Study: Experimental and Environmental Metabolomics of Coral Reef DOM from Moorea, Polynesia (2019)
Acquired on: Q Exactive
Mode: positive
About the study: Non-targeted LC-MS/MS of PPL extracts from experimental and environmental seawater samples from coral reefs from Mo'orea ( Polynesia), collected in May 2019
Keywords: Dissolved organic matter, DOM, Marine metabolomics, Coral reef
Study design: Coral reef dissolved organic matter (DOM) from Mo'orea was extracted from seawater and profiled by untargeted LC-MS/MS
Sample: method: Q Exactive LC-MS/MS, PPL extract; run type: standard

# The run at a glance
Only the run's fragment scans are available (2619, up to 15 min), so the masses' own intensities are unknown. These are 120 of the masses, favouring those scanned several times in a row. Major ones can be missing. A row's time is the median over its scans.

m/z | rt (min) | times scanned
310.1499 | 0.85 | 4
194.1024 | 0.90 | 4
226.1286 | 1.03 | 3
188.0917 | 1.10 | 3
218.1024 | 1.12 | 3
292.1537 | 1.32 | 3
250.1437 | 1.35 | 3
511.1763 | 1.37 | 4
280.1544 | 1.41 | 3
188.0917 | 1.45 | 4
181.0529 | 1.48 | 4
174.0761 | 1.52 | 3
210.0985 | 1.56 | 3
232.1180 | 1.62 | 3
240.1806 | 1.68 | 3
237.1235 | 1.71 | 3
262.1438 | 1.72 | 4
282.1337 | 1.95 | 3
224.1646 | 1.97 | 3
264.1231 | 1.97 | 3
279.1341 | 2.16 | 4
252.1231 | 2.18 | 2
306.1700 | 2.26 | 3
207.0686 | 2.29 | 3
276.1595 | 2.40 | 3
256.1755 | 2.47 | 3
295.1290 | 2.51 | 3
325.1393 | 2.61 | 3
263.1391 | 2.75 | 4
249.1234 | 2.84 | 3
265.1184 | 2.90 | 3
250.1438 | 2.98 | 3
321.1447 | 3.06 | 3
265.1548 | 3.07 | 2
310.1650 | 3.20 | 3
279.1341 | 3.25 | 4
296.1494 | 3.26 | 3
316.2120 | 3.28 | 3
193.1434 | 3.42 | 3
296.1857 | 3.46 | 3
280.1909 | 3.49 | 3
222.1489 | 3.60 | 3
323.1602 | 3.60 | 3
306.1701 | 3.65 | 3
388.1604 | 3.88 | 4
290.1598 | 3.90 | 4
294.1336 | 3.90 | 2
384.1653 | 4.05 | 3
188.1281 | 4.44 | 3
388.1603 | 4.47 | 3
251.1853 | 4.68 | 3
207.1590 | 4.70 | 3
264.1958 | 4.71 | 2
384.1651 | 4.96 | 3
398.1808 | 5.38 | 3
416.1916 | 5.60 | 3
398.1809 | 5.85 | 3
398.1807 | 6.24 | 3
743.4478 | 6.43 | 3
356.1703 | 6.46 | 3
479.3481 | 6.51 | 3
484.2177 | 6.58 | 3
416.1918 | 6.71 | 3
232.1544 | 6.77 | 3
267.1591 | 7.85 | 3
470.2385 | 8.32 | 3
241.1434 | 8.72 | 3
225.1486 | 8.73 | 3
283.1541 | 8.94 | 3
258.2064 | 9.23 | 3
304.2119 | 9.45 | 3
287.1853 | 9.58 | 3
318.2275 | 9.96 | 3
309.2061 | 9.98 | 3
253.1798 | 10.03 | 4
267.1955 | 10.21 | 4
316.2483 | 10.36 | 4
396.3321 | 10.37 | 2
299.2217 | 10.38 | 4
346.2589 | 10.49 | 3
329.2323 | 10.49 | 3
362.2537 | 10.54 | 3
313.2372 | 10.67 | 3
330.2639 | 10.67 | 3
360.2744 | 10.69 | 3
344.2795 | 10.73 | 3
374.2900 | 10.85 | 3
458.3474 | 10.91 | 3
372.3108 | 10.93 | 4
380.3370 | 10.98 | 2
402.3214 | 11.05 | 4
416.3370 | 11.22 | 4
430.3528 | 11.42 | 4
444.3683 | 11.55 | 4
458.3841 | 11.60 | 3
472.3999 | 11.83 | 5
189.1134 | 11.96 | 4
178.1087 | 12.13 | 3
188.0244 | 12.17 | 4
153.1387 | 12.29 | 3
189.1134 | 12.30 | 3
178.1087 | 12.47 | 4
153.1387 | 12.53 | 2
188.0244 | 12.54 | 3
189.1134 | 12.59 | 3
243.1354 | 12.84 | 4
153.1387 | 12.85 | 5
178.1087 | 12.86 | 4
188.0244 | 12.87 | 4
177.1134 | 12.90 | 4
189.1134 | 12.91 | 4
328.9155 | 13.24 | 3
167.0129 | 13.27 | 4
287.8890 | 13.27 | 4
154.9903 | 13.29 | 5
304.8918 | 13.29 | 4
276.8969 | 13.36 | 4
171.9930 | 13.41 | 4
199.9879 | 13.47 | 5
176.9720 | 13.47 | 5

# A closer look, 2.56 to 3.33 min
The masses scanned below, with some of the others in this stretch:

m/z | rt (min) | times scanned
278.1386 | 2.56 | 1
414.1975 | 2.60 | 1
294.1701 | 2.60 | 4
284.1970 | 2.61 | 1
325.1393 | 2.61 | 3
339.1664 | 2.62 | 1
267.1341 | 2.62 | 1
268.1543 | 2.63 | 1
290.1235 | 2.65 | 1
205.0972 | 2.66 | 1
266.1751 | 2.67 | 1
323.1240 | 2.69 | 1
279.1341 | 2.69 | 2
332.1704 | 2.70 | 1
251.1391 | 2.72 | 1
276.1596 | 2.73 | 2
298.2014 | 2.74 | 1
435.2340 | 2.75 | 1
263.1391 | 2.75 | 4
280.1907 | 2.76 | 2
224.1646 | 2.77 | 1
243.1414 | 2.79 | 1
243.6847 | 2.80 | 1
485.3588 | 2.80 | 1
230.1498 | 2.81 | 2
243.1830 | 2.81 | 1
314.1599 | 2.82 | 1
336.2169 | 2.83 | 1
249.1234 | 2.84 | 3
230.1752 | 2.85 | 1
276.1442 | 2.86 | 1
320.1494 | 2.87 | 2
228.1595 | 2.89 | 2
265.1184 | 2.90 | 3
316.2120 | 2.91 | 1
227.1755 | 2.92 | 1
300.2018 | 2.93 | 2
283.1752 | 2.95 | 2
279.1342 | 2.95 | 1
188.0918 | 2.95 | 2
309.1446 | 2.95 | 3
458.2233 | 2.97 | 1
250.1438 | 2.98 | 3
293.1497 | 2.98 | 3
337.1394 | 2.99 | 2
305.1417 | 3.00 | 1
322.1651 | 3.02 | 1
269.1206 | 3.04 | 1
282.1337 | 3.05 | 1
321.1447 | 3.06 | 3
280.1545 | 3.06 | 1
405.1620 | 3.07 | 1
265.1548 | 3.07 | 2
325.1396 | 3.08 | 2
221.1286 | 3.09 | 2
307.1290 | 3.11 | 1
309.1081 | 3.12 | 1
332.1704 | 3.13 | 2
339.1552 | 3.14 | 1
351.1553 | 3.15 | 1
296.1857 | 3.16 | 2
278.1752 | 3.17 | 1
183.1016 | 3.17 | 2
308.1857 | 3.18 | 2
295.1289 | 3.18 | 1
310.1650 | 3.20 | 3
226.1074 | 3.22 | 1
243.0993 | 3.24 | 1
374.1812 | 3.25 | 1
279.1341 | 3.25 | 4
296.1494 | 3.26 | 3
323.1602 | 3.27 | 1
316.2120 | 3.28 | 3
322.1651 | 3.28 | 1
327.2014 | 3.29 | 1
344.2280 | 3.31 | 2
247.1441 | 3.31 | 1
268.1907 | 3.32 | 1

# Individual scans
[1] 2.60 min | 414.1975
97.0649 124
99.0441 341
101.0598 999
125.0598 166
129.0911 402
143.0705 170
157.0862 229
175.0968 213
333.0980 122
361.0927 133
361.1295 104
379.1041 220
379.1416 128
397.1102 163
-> Tentative composition C16H32NO11+.
Peaks:
97.0649 C6H9O+
99.0441 C5H7O2+
101.0598 C5H9O2+
125.0598 C7H9O2+
129.0911 C7H13O2+
143.0705 C7H11O3+
157.0862 C8H13O3+
175.0968 C8H15O4+

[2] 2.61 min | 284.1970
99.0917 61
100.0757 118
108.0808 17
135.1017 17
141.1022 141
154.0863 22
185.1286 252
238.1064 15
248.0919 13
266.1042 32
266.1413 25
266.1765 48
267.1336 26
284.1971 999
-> Likely formula C14H25N3O3 ([M+H]+, ion C14H26N3O3+).
Peaks:
99.0917 C5H11N2+ (loss of C9H15NO3)
100.0757 C5H10NO+ (loss of C9H16N2O2)
108.0808 C7H10N+ (loss of C7H16N2O3)
135.1017 C6H15O3+ (loss of C8H11N3)
141.1022 C7H13N2O+ (loss of C7H13NO2)
154.0863 C8H12NO2+ (loss of C6H14N2O)
185.1286 C9H17N2O2+ (loss of C5H9NO)
284.1971 C14H26N3O3+ (precursor)

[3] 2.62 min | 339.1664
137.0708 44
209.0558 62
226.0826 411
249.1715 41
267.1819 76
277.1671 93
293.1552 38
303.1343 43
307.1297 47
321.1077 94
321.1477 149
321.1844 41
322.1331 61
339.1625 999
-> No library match. No formula scored well. Fragments with one fitting formula: 137.0708 C7H9N2O+.

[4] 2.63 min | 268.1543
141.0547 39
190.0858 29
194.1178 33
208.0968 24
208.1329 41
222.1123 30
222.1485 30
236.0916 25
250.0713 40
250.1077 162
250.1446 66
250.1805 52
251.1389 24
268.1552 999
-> Tentative composition C14H22NO4+.

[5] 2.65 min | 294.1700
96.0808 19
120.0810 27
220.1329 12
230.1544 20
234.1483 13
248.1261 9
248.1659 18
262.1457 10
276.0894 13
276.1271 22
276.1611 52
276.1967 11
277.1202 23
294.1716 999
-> Ion formula C16H24NO4+; adduct and structure open.

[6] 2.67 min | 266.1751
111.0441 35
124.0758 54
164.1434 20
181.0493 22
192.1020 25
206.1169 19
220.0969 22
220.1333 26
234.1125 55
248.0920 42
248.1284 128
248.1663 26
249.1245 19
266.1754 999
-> Tentative composition C15H24NO3+.

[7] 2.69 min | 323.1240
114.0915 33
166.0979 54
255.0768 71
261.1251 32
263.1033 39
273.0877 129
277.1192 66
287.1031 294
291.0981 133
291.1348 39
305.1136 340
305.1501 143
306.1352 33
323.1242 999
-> Likely formula C15H18N2O6 ([M+H]+, ion C15H19N2O6+).
Peaks:
114.0915 C6H12NO+
255.0768 C14H11N2O3+
263.1033 C13H15N2O4+ (loss of C2H4O2)
273.0877 C14H13N2O4+
277.1192 C14H17N2O4+ (loss of CH2O2)
287.1031 C15H15N2O4+ (loss of 2 H2O)
291.0981 C14H15N2O5+ (loss of CH4O)
305.1136 C15H17N2O5+ (loss of H2O)
323.1242 C15H19N2O6+ (precursor)

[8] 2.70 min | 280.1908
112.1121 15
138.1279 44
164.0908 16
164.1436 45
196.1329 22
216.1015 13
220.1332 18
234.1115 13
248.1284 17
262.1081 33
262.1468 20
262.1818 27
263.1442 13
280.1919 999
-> Likely formula C16H25NO3 ([M+H]+, ion C16H26NO3+).

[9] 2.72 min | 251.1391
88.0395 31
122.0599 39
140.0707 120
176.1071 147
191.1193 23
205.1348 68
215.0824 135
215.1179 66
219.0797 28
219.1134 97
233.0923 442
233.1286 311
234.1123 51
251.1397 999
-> Likely formula C13H18N2O3 ([M+H]+, ion C13H19N2O3+).
Peaks:
88.0395 C3H6NO2+ (loss of C10H13NO)
122.0599 C7H8NO+ (loss of C6H11NO2)
140.0707 C7H10NO2+ (loss of C6H9NO)
176.1071 C11H14NO+ (loss of C2H5NO2)
215.1179 C13H15N2O+ (loss of 2 H2O)
219.1134 C12H15N2O2+ (loss of CH4O)
233.1286 C13H17N2O2+ (loss of H2O)
234.1123 C13H16NO3+ (loss of NH3)
251.1397 C13H19N2O3+ (precursor)

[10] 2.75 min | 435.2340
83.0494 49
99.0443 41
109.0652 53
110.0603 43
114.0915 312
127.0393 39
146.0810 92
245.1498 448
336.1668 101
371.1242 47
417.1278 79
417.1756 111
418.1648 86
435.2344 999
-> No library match. Candidate ion formulas, none certain: C19H35N2O9+, score 0.18. Fragments with one fitting formula: 146.0810 C6H12NO3+, 127.0393 C6H7O3+, 114.0915 C6H12NO+, 110.0603 C6H8NO+, 109.0652 C7H9O+, 99.0443 C5H7O2+, 83.0494 C5H7O+.

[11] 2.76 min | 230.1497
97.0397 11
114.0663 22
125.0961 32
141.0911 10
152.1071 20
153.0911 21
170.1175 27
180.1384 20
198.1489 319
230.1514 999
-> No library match. No formula scored well. Fragments with one fitting formula: 170.1175 C9H16NO2+, 153.0911 C9H13O2+, 152.1071 C9H14NO+, 125.0961 C8H13O+, 114.0663 C4H8N3O+.

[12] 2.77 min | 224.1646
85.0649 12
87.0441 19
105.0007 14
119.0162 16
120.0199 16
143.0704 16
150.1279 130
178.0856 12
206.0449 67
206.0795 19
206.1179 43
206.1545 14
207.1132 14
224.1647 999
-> Tentative composition C13H22NO2+.

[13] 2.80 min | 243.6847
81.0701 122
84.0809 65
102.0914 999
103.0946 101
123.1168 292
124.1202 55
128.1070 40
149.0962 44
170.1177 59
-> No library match. No formula scored well.

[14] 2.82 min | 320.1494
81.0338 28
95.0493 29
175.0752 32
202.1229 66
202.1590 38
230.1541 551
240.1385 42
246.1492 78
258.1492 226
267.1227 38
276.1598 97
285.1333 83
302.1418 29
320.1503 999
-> Likely formula C17H21NO5 ([M+H]+, ion C17H22NO5+).
Peaks:
81.0338 C5H5O+
95.0493 C6H7O+
175.0752 C11H11O2+ (loss of C6H11NO3)
202.1229 C13H16NO+ (loss of C4H6O4)
202.1590 C14H20N+ (loss of C3H2O5)
230.1541 C15H20NO+ (loss of C2H2O4)
240.1385 C16H18NO+ (loss of CH4O4)
246.1492 C15H20NO2+ (loss of C2H2O3)
258.1492 C16H20NO2+ (loss of CH2O3)
267.1227 C14H19O5+ (loss of C3H3N)
276.1598 C16H22NO3+ (loss of CO2)
320.1503 C17H22NO5+ (precursor)

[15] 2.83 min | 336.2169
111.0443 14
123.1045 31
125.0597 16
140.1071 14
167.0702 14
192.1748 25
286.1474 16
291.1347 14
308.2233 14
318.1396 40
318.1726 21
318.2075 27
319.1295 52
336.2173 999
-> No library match. No formula scored well. Neutral losses: H2O to 318.2075, CO to 308.2233. Fragments with one fitting formula: 140.1071 C8H14NO+, 125.0597 C7H9O2+, 111.0443 C6H7O2+.

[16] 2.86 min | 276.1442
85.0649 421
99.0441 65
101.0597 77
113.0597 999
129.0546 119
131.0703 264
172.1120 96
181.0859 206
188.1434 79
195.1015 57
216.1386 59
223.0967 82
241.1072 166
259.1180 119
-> Ion formula C12H22NO6+; adduct and structure open.
Peaks:
85.0649 C5H9O+ (loss of C7H13NO5)
99.0441 C5H7O2+ (loss of C7H15NO4)
101.0597 C5H9O2+ (loss of C7H13NO4)
113.0597 C6H9O2+ (loss of C6H13NO4)
129.0546 C6H9O3+ (loss of C6H13NO3)
131.0703 C6H11O3+ (loss of C6H11NO3)
181.0859 C10H13O3+
195.1015 C11H15O3+
223.0967 C12H15O4+ (loss of 2 H2O + NH3)
241.1072 C12H17O5+ (loss of H2O + NH3)
259.1180 C12H19O6+ (loss of NH3)

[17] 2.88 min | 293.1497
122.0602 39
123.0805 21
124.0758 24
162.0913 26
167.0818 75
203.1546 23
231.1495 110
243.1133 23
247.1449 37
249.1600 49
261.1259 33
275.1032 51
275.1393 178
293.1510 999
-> Ion formula C15H21N2O4+; adduct and structure open.
Peaks:
122.0602 C7H8NO+ (loss of C8H13NO3)
123.0805 C8H11O+ (loss of C7H10N2O3)
124.0758 C7H10NO+ (loss of C8H11NO3)
162.0913 C10H12NO+ (loss of C5H9NO3)
167.0818 C8H11N2O2+ (loss of C7H10O2)
203.1546 C13H19N2+ (loss of C2H2O4)
231.1495 C14H19N2O+ (loss of CH2O3)
243.1133 C14H15N2O2+
247.1449 C14H19N2O2+ (loss of CH2O2)
249.1600 C14H21N2O2+ (loss of CO2)
275.1393 C15H19N2O3+ (loss of H2O)
293.1510 C15H21N2O4+ (precursor)

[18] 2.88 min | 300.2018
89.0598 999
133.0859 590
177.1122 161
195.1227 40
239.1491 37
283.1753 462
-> Best structure, with high confidence: Hexaethylene glycol, OCCOCCOCCOCCOCCOCCO (C12H26O7, [M+NH4]+). Class: Organooxygen compounds.
Peaks:
89.0598 C4H9O2+ from *CCOCCO
133.0859 C6H13O3+ from *CCOCCOCCO
283.1753 C12H27O7+ (loss of NH3)
Ranked candidates for C12H26O7 [M+NH4]+:
Hexaethylene glycol, OCCOCCOCCOCCOCCOCCO (0.95)
other (0.05)

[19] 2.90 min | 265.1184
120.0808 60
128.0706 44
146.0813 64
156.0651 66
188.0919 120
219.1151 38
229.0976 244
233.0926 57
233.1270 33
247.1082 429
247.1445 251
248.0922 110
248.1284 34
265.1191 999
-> Ion formula C13H17N2O4+; adduct and structure open.
Peaks:
120.0808 C8H10N+ (loss of C5H7NO4)
128.0706 C6H10NO2+ (loss of C7H7NO2)
146.0813 C6H12NO3+ (loss of C7H5NO)
156.0651 C7H10NO3+ (loss of C6H7NO)
188.0919 C8H14NO4+ (loss of C5H3N)
229.0976 C13H13N2O2+ (loss of 2 H2O)
233.0926 C12H13N2O3+ (loss of CH4O)
247.1082 C13H15N2O3+ (loss of H2O)
248.0922 C13H14NO4+ (loss of NH3)
265.1191 C13H17N2O4+ (precursor)

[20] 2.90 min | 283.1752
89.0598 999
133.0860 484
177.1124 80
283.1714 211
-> Comes out with scan 18, and the two masses fit one molecule, C12H26O7, as [M+NH4]+ there and [M+H]+ here. [M+H]+ of Hexaethylene glycol (C12H26O7); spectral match. OCCOCCOCCOCCOCCOCCO. Class: Organic oxygen compounds / Organooxygen compounds.
Peaks:
89.0598 C4H9O2+ from *CCOCCO
133.0860 C6H13O3+ from *CCOCCOCCO
177.1124 C8H17O4+ from *CCOCCOCCOCCO

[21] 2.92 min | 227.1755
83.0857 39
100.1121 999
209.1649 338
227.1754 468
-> Ion formula C12H23N2O2+; adduct and structure open.
Peaks:
100.1121 C6H14N+ (loss of C6H9NO2)
209.1649 C12H21N2O+ (loss of H2O)
227.1754 C12H23N2O2+ (precursor)

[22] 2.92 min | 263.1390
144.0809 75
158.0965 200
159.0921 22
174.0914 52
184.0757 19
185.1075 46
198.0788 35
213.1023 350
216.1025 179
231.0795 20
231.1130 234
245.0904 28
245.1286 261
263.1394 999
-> Ion formula C14H19N2O3+; adduct and structure open.
Peaks:
144.0809 C10H10N+ (loss of C4H9NO3)
158.0965 C11H12N+ (loss of C3H7NO3)
159.0921 C10H11N2+ (loss of C4H8O3)
174.0914 C11H12NO+ (loss of C3H7NO2)
184.0757 C12H10NO+
185.1075 C12H13N2+ (loss of C2H6O3)
198.0788 C12H10N2O+•
213.1023 C13H13N2O+
216.1025 C13H14NO2+ (loss of CH5NO)
231.1130 C13H15N2O2+ (loss of CH4O)
245.1286 C14H17N2O2+ (loss of H2O)
263.1394 C14H19N2O3+ (precursor)

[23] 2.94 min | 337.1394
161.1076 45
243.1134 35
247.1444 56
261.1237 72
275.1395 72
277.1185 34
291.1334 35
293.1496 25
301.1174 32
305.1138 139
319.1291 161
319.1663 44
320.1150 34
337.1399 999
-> Ion formula C16H21N2O6+; adduct and structure open.
Peaks:
161.1076 C10H13N2+ (loss of C6H8O6)
243.1134 C14H15N2O2+ (loss of C2H6O4)
247.1444 C14H19N2O2+ (loss of C2H2O4)
261.1237 C14H17N2O3+ (loss of C2H4O3)
275.1395 C15H19N2O3+ (loss of CH2O3)
277.1185 C14H17N2O4+ (loss of C2H4O2)
291.1334 C15H19N2O4+ (loss of CH2O2)
293.1496 C15H21N2O4+ (loss of CO2)
305.1138 C15H17N2O5+ (loss of CH4O)
319.1291 C16H19N2O5+ (loss of H2O)
337.1399 C16H21N2O6+ (precursor)

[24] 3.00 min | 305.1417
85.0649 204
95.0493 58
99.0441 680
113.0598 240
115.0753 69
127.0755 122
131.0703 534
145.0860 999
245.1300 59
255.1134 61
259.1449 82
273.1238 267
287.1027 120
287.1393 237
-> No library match. Candidate ion formulas, none certain: C14H25O5S+, score 0.11. Fragments with one fitting formula: 145.0860 C7H13O3+, 131.0703 C6H11O3+, 127.0755 C7H11O2+, 115.0753 C6H11O2+, 113.0598 C6H9O2+, 99.0441 C5H7O2+, 95.0493 C6H7O+, 85.0649 C5H9O+.

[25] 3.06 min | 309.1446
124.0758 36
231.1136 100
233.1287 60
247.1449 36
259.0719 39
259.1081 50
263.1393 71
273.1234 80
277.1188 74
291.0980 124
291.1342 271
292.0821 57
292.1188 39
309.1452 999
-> Ion formula C15H21N2O5+; adduct and structure open.
Peaks:
124.0758 C7H10NO+ (loss of C8H11NO4)
231.1136 C13H15N2O2+ (loss of C2H6O3)
233.1287 C13H17N2O2+ (loss of C2H4O3)
247.1449 C14H19N2O2+ (loss of CH2O3)
259.1081 C14H15N2O3+
263.1393 C14H19N2O3+ (loss of CH2O2)
273.1234 C15H17N2O3+ (loss of 2 H2O)
277.1188 C14H17N2O4+ (loss of CH4O)
291.1342 C15H19N2O4+ (loss of H2O)
292.1188 C15H18NO5+ (loss of NH3)
309.1452 C15H21N2O5+ (precursor)

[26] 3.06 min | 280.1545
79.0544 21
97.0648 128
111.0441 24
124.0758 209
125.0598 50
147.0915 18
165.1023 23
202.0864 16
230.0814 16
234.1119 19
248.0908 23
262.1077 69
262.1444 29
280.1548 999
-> Ion formula C15H22NO4+; adduct and structure open.
Peaks:
79.0544 C6H7+
97.0648 C6H9O+ (loss of C9H13NO3)
111.0441 C6H7O2+ (loss of C9H15NO2)
124.0758 C7H10NO+ (loss of C8H12O3)
125.0598 C7H9O2+ (loss of C8H13NO2)
202.0864 C12H12NO2+
234.1119 C13H16NO3+ (loss of C2H6O)
262.1444 C15H20NO3+ (loss of H2O)
280.1548 C15H22NO4+ (precursor)

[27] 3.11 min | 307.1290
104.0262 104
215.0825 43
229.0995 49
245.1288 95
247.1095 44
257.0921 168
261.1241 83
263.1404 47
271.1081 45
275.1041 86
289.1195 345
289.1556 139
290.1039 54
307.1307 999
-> Ion formula C15H19N2O5+; adduct and structure open. A better scan would help confirm this.

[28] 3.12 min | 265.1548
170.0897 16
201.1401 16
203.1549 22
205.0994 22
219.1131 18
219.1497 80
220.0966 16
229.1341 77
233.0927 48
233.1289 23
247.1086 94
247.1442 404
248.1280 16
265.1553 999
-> Ion formula C14H21N2O3+; adduct and structure open.
Peaks:
203.1549 C13H19N2+ (loss of CH2O3)
219.1131 C12H15N2O2+ (loss of C2H6O)
219.1497 C13H19N2O+ (loss of CH2O2)
220.0966 C12H14NO3+ (loss of C2H7N)
229.1341 C14H17N2O+ (loss of 2 H2O)
233.1289 C13H17N2O2+ (loss of CH4O)
247.1442 C14H19N2O2+ (loss of H2O)
265.1553 C14H21N2O3+ (precursor)

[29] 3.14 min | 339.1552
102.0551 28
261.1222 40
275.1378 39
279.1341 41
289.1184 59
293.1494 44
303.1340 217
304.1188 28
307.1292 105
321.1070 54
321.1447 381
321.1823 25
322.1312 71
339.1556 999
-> Ion formula C16H23N2O6+; adduct and structure open.
Peaks:
102.0551 C4H8NO2+
279.1341 C14H19N2O4+ (loss of C2H4O2)
289.1184 C15H17N2O4+
293.1494 C15H21N2O4+ (loss of CH2O2)
303.1340 C16H19N2O4+ (loss of 2 H2O)
304.1188 C16H18NO5+ (loss of H2O + NH3)
307.1292 C15H19N2O5+ (loss of CH4O)
321.1447 C16H21N2O5+ (loss of H2O)
339.1556 C16H23N2O6+ (precursor)

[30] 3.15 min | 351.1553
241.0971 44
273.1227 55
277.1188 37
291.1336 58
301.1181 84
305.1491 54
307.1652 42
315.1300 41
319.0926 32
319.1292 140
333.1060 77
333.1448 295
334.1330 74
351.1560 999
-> Tentative composition C17H23N2O6+.
Peaks:
241.0971 C14H13N2O2+
273.1227 C15H17N2O3+ (loss of C2H6O3)
277.1188 C14H17N2O4+ (loss of C3H6O2)
291.1336 C15H19N2O4+ (loss of C2H4O2)
301.1181 C16H17N2O4+
305.1491 C16H21N2O4+ (loss of CH2O2)
307.1652 C16H23N2O4+ (loss of CO2)
319.1292 C16H19N2O5+ (loss of CH4O)
333.1448 C17H21N2O5+ (loss of H2O)
351.1560 C17H23N2O6+ (precursor)

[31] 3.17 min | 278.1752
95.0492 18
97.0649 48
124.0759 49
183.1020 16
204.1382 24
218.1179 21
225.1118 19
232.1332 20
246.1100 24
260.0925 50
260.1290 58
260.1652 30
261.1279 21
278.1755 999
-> Tentative composition C16H24NO3+.
Peaks:
95.0492 C6H7O+ (loss of C10H17NO2)
97.0649 C6H9O+ (loss of C10H15NO2)
124.0759 C7H10NO+ (loss of C9H14O2)
183.1020 C10H15O3+ (loss of C6H9N)
204.1382 C13H18NO+ (loss of C3H6O2)
218.1179 C13H16NO2+ (loss of C3H8O)
232.1332 C14H18NO2+ (loss of C2H6O)
260.1652 C16H22NO2+ (loss of H2O)
278.1755 C16H24NO3+ (precursor)

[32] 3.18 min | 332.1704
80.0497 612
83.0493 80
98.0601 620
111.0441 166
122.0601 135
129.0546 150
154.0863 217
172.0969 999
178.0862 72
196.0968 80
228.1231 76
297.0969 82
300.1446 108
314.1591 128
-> Ion formula C15H26NO7+; adduct and structure open.
Peaks:
80.0497 C5H6N+
83.0493 C5H7O+
98.0601 C5H8NO+
111.0441 C6H7O2+
122.0601 C7H8NO+
129.0546 C6H9O3+
154.0863 C8H12NO2+ (loss of C7H14O5)
172.0969 C8H14NO3+ (loss of C7H12O4)
178.0862 C10H12NO2+
196.0968 C10H14NO3+ (loss of C5H12O4)
228.1231 C11H18NO4+ (loss of C4H8O3)
300.1446 C14H22NO6+ (loss of CH4O)
314.1591 C15H24NO6+ (loss of H2O)

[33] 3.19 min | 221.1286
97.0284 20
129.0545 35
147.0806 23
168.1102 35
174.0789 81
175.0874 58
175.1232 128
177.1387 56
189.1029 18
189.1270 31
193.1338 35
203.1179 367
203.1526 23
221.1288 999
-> Likely formula C12H16N2O2 ([M+H]+, ion C12H17N2O2+).
Peaks:
97.0284 C5H5O2+ (loss of C7H12N2)
147.0806 C10H11O+ (loss of C2H6N2O)
174.0789 C10H10N2O+•
175.0874 C10H11N2O+ (loss of C2H6O)
175.1232 C11H15N2+ (loss of CH2O2)
177.1387 C11H17N2+ (loss of CO2)
189.1029 C11H13N2O+ (loss of CH4O)
193.1338 C11H17N2O+ (loss of CO)
203.1179 C12H15N2O+ (loss of H2O)
221.1288 C12H17N2O2+ (precursor)

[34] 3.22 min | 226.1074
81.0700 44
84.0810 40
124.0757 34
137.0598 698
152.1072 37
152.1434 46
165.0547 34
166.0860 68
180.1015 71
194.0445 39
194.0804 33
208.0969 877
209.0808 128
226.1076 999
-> Likely formula C11H15NO4 ([M+H]+, ion C11H16NO4+).
Peaks:
81.0700 C6H9+ (loss of C5H7NO4)
84.0810 C5H10N+ (loss of C6H6O4)
137.0598 C8H9O2+ (loss of C3H7NO2)
152.1072 C9H14NO+ (loss of C2H2O3)
166.0860 C9H12NO2+ (loss of C2H4O2)
180.1015 C10H14NO2+ (loss of CH2O2)
208.0969 C11H14NO3+ (loss of H2O)
209.0808 C11H13O4+ (loss of NH3)
226.1076 C11H16NO4+ (precursor)

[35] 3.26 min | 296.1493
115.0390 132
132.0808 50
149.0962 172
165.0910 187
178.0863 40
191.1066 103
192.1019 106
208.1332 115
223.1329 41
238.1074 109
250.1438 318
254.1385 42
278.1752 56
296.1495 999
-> Likely formula C15H21NO5 ([M+H]+, ion C15H22NO5+).
Peaks:
115.0390 C5H7O3+ (loss of C10H15NO2)
132.0808 C9H10N+ (loss of C6H12O5)
149.0962 C10H13O+ (loss of C5H9NO4)
165.0910 C10H13O2+ (loss of C5H9NO3)
178.0863 C10H12NO2+ (loss of C5H10O3)
191.1066 C12H15O2+ (loss of C3H7NO3)
192.1019 C11H14NO2+ (loss of C4H8O3)
208.1332 C12H18NO2+ (loss of C3H4O3)
223.1329 C13H19O3+ (loss of C2H3NO2)
238.1074 C12H16NO4+ (loss of C3H6O)
250.1438 C14H20NO3+ (loss of CH2O2)
254.1385 C13H20NO4+ (loss of C2H2O)
296.1495 C15H22NO5+ (precursor)

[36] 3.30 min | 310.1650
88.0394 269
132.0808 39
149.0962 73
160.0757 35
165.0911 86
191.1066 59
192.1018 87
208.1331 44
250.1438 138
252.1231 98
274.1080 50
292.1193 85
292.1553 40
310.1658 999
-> Ion formula C16H24NO5+; adduct and structure open.
Peaks:
88.0394 C3H6NO2+
132.0808 C9H10N+ (loss of C7H14O5)
149.0962 C10H13O+ (loss of C6H11NO4)
160.0757 C10H10NO+ (loss of C6H14O4)
165.0911 C10H13O2+ (loss of C6H11NO3)
191.1066 C12H15O2+ (loss of C4H9NO3)
192.1018 C11H14NO2+ (loss of C5H10O3)
208.1331 C12H18NO2+ (loss of C4H6O3)
250.1438 C14H20NO3+ (loss of C2H4O2)
252.1231 C13H18NO4+ (loss of C3H6O)
292.1553 C16H22NO4+ (loss of H2O)
310.1658 C16H24NO5+ (precursor)

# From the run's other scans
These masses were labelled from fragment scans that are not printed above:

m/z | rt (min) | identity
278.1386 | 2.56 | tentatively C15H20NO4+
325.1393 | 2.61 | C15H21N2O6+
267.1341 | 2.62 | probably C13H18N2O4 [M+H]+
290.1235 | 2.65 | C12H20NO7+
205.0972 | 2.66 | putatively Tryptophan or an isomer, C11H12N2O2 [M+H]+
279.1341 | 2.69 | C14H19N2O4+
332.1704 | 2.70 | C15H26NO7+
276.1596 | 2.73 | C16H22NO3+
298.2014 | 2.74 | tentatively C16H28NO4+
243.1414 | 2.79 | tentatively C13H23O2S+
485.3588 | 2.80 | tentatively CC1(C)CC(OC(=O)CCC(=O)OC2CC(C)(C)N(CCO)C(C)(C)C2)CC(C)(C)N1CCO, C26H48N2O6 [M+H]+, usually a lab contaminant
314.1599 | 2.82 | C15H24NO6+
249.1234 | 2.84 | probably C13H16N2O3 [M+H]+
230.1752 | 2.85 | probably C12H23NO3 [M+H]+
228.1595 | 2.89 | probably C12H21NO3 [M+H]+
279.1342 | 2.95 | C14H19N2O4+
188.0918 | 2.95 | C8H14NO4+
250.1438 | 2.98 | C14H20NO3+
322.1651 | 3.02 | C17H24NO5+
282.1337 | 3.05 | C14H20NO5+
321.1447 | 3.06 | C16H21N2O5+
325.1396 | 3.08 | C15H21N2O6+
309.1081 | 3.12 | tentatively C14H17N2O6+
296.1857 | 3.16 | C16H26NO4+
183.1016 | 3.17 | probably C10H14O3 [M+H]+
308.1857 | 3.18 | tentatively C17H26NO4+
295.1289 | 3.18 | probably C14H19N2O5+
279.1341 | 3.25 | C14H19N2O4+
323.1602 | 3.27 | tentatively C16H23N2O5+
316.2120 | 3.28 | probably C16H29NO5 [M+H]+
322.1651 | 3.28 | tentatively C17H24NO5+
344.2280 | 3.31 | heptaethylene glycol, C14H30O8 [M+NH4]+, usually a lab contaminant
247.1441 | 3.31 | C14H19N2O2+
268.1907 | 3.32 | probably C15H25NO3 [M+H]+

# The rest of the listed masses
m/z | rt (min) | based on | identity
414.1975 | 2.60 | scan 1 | tentatively C16H32NO11+
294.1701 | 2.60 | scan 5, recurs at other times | probably C16H24NO4+ (perhaps background, or a peak's tail)
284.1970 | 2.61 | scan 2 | probably C14H25N3O3 [M+H]+
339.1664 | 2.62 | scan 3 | unknown
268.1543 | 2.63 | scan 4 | tentatively C14H22NO4+
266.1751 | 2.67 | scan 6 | tentatively C15H24NO3+
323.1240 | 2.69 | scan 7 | probably C15H18N2O6 [M+H]+
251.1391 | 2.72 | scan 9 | probably C13H18N2O3 [M+H]+
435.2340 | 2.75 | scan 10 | unknown
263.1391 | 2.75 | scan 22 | C14H19N2O3+
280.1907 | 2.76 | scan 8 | probably C16H25NO3 [M+H]+
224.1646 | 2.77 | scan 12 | tentatively C13H22NO2+
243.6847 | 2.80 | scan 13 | unknown
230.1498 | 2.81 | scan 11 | unknown
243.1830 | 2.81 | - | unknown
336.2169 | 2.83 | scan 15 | unknown
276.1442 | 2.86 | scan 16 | C12H22NO6+
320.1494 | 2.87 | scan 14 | probably C17H21NO5 [M+H]+
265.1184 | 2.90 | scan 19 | C13H17N2O4+
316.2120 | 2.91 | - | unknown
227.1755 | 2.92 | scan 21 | C12H23N2O2+
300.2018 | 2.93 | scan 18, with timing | probably [M+NH4]+ of the molecule that gives 283.1752 (putatively Hexaethylene glycol), usually a lab contaminant
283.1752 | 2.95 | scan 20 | putatively Hexaethylene glycol, C12H26O7 [M+H]+, usually a lab contaminant
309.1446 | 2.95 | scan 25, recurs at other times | C15H21N2O5+ (perhaps background, or a peak's tail)
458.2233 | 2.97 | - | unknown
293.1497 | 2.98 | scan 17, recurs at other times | C15H21N2O4+ (perhaps background, or a peak's tail)
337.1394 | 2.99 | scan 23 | C16H21N2O6+
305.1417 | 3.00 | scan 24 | unknown
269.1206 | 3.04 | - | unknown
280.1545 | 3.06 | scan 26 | C15H22NO4+
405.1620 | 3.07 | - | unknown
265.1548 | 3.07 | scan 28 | C14H21N2O3+
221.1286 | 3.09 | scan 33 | probably C12H16N2O2 [M+H]+
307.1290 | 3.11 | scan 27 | probably C15H19N2O5+
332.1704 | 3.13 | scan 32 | C15H26NO7+
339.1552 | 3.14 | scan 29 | C16H23N2O6+
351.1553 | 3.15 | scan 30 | tentatively C17H23N2O6+
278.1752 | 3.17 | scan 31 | tentatively C16H24NO3+
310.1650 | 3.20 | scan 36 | C16H24NO5+
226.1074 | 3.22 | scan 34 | probably C11H15NO4 [M+H]+
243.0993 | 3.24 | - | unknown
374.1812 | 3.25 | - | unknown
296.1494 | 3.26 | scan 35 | probably C15H21NO5 [M+H]+
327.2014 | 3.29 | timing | probably [M+H]+ of the molecule that gives 344.2280 (heptaethylene glycol), usually a lab contaminant

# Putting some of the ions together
- At 2.95 min, 2 masses probably come from one molecule, putatively Hexaethylene glycol (C12H26O7), usually a lab contaminant: 283.1752 [M+H]+ and 300.2018 [M+NH4]+.
- At 3.31 min, 2 masses probably come from one molecule, heptaethylene glycol (C14H30O8), usually a lab contaminant: 344.2280 [M+NH4]+ and 327.2014 [M+H]+.